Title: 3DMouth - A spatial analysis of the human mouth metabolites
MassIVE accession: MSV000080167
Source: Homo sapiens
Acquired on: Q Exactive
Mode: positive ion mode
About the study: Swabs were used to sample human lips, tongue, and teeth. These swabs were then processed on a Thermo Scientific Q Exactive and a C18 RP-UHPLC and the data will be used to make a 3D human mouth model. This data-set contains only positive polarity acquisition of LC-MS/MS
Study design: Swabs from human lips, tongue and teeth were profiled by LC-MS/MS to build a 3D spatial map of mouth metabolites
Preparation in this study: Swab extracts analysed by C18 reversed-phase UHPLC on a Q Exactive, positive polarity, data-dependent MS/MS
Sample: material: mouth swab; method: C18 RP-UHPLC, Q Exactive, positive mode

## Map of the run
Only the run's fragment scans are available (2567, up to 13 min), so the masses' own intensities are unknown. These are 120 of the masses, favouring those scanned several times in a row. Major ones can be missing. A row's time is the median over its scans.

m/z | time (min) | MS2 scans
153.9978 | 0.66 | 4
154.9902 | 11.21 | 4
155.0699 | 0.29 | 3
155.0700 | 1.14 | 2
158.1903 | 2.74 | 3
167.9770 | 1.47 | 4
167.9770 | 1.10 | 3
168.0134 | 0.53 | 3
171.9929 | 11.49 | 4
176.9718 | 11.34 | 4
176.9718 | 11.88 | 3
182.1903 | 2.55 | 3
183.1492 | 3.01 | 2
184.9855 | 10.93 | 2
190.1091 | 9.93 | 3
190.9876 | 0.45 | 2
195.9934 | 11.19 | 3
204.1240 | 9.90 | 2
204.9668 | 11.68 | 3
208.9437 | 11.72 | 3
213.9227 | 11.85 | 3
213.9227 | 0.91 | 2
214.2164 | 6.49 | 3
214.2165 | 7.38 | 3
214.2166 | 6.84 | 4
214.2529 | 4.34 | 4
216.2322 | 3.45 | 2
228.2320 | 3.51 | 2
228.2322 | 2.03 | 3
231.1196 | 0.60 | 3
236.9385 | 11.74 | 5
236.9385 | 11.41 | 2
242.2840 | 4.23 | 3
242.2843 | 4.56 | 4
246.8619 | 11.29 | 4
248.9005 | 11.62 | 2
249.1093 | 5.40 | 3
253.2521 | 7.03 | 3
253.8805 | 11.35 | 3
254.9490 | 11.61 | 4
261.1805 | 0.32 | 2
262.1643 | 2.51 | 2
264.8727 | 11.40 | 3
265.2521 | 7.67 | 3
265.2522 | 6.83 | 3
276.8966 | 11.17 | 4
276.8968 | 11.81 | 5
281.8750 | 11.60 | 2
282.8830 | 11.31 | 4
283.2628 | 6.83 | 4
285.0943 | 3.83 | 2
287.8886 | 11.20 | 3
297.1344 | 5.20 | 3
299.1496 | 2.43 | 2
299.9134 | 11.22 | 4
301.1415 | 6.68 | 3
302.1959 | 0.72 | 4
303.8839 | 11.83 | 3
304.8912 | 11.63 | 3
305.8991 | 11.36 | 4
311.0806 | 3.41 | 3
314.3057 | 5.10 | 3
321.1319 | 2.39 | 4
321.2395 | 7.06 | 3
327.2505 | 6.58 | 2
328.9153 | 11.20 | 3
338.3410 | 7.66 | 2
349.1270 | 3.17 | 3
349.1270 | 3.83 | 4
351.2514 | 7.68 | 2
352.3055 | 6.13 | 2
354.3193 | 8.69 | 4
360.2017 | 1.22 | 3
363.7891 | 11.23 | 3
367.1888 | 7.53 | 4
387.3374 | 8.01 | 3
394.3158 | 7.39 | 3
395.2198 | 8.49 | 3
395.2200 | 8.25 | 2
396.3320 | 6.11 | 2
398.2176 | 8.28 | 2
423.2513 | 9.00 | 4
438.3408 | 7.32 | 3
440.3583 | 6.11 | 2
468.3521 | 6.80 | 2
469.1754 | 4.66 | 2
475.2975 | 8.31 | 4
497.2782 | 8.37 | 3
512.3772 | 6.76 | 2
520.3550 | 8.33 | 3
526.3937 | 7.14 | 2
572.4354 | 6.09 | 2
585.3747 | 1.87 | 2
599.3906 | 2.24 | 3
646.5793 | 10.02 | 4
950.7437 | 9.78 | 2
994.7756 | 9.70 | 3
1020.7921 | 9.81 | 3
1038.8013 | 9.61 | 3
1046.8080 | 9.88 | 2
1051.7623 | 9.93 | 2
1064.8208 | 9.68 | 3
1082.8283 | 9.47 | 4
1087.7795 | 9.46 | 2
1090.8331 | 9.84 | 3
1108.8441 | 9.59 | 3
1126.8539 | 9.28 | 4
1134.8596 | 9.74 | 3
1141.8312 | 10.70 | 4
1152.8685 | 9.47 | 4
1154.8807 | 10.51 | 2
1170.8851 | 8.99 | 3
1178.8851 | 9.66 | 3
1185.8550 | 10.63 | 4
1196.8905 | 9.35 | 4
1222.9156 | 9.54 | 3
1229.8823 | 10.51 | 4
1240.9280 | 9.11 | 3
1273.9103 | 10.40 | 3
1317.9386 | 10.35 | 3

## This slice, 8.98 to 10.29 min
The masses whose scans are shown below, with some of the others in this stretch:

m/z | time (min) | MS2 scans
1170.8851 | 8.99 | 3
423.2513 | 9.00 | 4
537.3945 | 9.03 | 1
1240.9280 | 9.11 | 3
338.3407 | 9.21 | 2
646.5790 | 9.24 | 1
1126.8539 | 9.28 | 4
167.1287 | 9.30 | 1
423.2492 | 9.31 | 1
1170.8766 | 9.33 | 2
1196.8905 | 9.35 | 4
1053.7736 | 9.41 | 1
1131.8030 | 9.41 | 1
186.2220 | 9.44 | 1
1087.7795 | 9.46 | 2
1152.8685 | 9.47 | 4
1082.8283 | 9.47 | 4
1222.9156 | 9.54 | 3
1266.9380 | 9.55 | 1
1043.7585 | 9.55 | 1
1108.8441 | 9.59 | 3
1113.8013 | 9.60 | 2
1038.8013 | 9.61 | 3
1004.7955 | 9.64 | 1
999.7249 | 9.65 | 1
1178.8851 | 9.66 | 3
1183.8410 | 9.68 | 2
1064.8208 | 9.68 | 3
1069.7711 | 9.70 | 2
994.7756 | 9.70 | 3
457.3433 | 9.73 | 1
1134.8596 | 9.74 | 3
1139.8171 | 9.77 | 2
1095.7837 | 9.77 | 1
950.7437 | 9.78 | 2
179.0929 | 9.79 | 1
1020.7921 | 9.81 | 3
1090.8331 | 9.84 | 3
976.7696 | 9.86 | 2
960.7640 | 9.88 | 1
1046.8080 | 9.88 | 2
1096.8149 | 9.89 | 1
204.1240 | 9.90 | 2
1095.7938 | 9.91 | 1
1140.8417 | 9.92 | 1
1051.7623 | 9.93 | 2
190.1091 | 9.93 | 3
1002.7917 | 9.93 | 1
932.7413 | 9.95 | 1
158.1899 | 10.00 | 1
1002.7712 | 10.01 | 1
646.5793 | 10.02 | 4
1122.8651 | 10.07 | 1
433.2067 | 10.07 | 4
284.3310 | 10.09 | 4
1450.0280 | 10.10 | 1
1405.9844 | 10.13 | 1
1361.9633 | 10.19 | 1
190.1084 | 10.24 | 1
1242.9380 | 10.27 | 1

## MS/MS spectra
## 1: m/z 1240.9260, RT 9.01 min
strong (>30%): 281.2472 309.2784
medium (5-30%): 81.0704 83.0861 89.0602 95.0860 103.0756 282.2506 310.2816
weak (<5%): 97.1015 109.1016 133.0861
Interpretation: Fragments with one fitting formula: 95.0860 C7H11+, 89.0602 C4H9O2+, 83.0861 C6H11+, 81.0704 C6H9+.

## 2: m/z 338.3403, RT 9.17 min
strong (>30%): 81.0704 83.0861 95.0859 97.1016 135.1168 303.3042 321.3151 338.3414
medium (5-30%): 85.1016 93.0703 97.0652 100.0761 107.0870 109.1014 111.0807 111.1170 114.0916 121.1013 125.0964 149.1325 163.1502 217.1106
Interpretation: Mass differences fit NH3 to 321.3151, H2O + NH3 to 303.3042. Ion C22H44NO+, likely [M+H]+ of C22H43NO; structure open. (p = 0.97) Class: Fatty Acyls.

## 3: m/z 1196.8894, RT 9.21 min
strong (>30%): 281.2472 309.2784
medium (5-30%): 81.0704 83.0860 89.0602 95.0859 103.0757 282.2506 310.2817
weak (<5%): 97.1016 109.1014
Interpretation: Fragments with one fitting formula: 95.0859 C7H11+, 89.0602 C4H9O2+, 83.0860 C6H11+, 81.0704 C6H9+.

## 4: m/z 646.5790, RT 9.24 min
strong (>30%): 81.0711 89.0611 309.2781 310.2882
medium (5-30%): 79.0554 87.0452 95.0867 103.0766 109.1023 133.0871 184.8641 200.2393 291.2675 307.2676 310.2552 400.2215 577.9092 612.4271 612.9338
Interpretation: Fragments with one fitting formula: 133.0871 C6H13O3+, 103.0766 C5H11O2+, 95.0867 C7H11+, 89.0611 C4H9O2+, 81.0711 C6H9+. Commonly read as 89.0611 (polyethylene glycol unit), though other structures fit.

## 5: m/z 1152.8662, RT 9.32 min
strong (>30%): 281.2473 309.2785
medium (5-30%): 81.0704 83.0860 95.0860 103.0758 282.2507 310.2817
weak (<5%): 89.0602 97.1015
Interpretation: Fragments with one fitting formula: 95.0860 C7H11+, 83.0860 C6H11+, 81.0704 C6H9+.

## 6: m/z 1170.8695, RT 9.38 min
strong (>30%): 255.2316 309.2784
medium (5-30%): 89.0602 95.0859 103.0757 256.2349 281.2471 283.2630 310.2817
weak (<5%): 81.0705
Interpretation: Fragments with one fitting formula: 95.0859 C7H11+, 89.0602 C4H9O2+.

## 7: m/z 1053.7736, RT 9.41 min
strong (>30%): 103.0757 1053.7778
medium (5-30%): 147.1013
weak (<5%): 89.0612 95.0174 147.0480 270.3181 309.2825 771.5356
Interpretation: Ion C58H110NaO14+, likely [M+Na]+ of C58H110O14; structure open. Another ion of the same compound would help confirm this. (p = 0.76)

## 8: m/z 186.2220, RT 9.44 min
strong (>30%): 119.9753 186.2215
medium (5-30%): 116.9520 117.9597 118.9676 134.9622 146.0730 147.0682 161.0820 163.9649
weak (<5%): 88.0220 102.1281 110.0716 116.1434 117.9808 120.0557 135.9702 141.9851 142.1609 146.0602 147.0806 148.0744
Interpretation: Best ion formula, uncertain: C12H28N+. Possibly formed in the source.

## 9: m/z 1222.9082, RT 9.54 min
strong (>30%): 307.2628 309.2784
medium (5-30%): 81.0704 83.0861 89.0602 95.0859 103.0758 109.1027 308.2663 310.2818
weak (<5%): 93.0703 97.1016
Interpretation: Fragments with one fitting formula: 109.1027 C8H13+, 95.0859 C7H11+, 89.0602 C4H9O2+, 83.0861 C6H11+, 81.0704 C6H9+.

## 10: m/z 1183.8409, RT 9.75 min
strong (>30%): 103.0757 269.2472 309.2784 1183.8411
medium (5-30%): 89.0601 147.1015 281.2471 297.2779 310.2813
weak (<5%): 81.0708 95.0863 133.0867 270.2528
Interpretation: Fragments with one fitting formula: 89.0601 C4H9O2+, 81.0708 C6H9+.

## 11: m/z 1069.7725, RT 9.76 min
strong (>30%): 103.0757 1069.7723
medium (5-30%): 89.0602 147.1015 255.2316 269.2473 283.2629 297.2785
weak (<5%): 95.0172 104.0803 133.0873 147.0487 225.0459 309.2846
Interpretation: Fragments with one fitting formula: 133.0873 C6H13O3+, 89.0602 C4H9O2+.

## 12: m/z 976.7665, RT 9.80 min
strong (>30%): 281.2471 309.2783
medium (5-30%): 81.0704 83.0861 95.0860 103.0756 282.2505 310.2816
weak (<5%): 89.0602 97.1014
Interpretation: Fragments with one fitting formula: 95.0860 C7H11+, 83.0861 C6H11+, 81.0704 C6H9+.

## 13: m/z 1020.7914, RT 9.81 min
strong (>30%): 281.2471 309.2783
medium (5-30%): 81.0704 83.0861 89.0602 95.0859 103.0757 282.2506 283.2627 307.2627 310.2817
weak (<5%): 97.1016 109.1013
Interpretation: Fragments with one fitting formula: 95.0859 C7H11+, 89.0602 C4H9O2+, 83.0861 C6H11+, 81.0704 C6H9+.

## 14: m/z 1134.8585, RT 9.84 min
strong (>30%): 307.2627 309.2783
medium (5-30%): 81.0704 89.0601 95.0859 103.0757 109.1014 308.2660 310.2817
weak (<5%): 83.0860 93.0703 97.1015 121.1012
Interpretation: Fragments with one fitting formula: 109.1014 C8H13+, 95.0859 C7H11+, 89.0601 C4H9O2+, 81.0704 C6H9+.

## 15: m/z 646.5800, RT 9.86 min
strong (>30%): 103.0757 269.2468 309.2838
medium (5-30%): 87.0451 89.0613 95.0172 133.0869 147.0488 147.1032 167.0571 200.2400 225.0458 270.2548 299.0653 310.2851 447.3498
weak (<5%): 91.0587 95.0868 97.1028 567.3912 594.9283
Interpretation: Fragments with one fitting formula: 89.0613 C4H9O2+, 87.0451 C4H7O2+. Commonly read as 89.0613 (polyethylene glycol unit), though other structures fit.

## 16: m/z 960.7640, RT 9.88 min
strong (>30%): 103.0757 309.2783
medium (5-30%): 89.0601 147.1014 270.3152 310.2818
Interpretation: Peaks explained: 309.2783 C20H37O2+, 270.3152 C18H40N+, 147.1014 C7H15O3+, 103.0757 C5H11O2+. Tentatively CCCCCCCCC=CCCCCCCCC(=O)OCCOCCOCCOCCOCCOCCOCCOCCOCCOC(=O)CCCCCCCC=CCCCCCCCC or a related isomer (C54H102O12, [M+NH4]+). (p = 0.66)

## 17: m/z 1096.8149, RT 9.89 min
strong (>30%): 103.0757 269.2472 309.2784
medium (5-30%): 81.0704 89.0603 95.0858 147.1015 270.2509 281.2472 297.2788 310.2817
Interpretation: Fragments with one fitting formula: 95.0858 C7H11+, 89.0603 C4H9O2+, 81.0704 C6H9+.

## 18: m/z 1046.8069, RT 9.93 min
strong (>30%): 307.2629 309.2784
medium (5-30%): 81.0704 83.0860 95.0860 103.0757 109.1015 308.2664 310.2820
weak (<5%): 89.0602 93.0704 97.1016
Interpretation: Fragments with one fitting formula: 109.1015 C8H13+, 95.0860 C7H11+, 83.0860 C6H11+, 81.0704 C6H9+.

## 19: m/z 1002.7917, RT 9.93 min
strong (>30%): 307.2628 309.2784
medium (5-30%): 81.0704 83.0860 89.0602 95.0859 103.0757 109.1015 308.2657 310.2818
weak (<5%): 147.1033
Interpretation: Fragments with one fitting formula: 109.1015 C8H13+, 95.0859 C7H11+, 89.0602 C4H9O2+, 83.0860 C6H11+, 81.0704 C6H9+.

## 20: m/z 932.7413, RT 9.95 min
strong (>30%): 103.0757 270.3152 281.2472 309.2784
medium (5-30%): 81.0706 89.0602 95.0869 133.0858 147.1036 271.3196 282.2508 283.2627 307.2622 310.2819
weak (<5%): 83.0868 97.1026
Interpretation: Fragments with one fitting formula: 95.0869 C7H11+, 89.0602 C4H9O2+, 81.0706 C6H9+.

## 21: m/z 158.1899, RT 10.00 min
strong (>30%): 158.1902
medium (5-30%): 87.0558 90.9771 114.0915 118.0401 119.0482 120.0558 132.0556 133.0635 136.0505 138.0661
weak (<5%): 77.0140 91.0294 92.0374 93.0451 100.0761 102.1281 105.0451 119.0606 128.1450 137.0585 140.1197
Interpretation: Mass differences fit C4H8 to 102.1281. Fragments with one fitting formula: 102.1281 C6H16N+.

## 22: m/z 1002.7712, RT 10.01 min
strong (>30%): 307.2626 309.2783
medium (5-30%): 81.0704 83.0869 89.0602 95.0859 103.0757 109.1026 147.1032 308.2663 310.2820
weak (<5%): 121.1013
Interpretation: Fragments with one fitting formula: 109.1026 C8H13+, 95.0859 C7H11+, 89.0602 C4H9O2+, 83.0869 C6H11+, 81.0704 C6H9+.

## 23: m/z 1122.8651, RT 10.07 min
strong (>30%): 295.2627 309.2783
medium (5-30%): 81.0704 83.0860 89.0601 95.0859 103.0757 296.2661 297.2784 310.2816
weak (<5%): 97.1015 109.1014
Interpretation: Fragments with one fitting formula: 95.0859 C7H11+, 89.0601 C4H9O2+, 83.0860 C6H11+, 81.0704 C6H9+.

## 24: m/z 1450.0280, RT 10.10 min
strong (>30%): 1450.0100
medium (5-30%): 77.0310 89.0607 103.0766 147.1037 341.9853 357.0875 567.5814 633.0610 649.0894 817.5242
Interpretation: Fragments with one fitting formula: 103.0766 C5H11O2+, 89.0607 C4H9O2+. Commonly read as 89.0607 (polyethylene glycol unit), though other structures fit.

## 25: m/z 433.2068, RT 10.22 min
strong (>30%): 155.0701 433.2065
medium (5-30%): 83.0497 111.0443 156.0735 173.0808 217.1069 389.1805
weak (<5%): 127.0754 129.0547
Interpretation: Assigned product ions: 173.0808 C8H13O4+, 155.0701 C8H11O3+. [M+H]+ of C20H32O10; best candidate, uncertain: 1,4,7,14,17,20-hexaoxacyclohexacosane-8,13,21,26-tetrone, O=C1CCCCC(=O)OCCOCCOC(=O)CCCCC(=O)OCCOCCO1. (p = 0.67). Class: Carboxylic acids and derivatives.
Candidates for C20H32O10 [M+H]+, with the chance of each: 1,4,7,14,17,20-hexaoxacyclohexacosane-8,13,21,26-tetrone, O=C1CCCCC(=O)OCCOCCOC(=O)CCCCC(=O)OCCOCCO1: 67%; not listed: 33%

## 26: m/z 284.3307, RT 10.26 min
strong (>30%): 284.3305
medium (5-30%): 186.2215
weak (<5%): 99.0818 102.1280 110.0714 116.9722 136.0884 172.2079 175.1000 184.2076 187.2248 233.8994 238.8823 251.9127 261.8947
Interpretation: Best ion formula, uncertain: C19H42N+. This scan alone may not settle the call. (p = 0.77)

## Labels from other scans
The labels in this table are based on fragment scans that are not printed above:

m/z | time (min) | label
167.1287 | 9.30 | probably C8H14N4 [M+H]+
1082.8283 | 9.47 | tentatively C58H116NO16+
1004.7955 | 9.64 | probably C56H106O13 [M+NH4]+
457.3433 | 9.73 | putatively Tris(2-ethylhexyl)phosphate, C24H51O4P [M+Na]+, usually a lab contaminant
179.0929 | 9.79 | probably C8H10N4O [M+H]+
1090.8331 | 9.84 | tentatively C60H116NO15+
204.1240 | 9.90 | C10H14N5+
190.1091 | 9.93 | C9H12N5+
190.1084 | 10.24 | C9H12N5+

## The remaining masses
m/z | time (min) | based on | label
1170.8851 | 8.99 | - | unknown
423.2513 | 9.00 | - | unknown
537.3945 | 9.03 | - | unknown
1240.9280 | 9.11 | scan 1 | unknown
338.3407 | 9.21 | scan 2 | probably C22H43NO [M+H]+
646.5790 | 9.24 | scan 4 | unknown
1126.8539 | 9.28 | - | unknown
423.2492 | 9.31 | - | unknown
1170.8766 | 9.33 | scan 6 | unknown
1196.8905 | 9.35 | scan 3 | unknown
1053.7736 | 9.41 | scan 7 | probably C58H110O14 [M+Na]+
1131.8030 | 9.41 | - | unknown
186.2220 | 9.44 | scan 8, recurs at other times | tentatively C12H28N+ (perhaps background, or a peak's tail)
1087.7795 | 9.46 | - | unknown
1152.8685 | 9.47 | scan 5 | unknown
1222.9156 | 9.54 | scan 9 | unknown
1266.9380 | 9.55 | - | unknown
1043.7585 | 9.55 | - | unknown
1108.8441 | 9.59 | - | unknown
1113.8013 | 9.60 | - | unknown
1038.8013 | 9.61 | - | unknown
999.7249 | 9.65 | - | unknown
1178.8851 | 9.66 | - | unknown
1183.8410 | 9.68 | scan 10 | unknown
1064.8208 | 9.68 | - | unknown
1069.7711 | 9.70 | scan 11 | unknown
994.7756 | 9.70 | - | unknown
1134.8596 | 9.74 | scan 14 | unknown
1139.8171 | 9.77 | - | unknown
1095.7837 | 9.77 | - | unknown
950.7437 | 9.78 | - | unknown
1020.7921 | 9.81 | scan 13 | unknown
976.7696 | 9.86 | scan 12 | unknown
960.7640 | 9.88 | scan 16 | tentatively CCCCCCCCC=CCCCCCCCC(=O)OCCOCCOCCOCCOCCOCCOCCOCCOCCOC(=O)CCCCCCCC=CCCCCCCCC or an isomer, C54H102O12 [M+NH4]+, usually a lab contaminant
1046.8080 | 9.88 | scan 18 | unknown
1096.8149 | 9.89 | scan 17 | unknown
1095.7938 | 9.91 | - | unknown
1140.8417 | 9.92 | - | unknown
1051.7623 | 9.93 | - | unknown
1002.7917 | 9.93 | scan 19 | unknown
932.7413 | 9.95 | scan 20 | unknown
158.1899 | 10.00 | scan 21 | unknown
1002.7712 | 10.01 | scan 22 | unknown
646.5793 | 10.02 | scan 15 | unknown
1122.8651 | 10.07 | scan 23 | unknown
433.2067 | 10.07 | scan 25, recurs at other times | tentatively 1,4,7,14,17,20-hexaoxacyclohexacosane-8,13,21,26-tetrone, C20H32O10 [M+H]+, usually a lab contaminant (perhaps background, or a peak's tail)
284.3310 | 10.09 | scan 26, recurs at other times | tentatively C19H42N+ (perhaps background, or a peak's tail)
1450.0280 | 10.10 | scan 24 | unknown
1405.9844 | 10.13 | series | likely an ethoxylated polymer, one of a series 44.026 Da apart in neutral mass
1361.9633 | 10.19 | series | likely an ethoxylated polymer, one of a series 44.026 Da apart in neutral mass
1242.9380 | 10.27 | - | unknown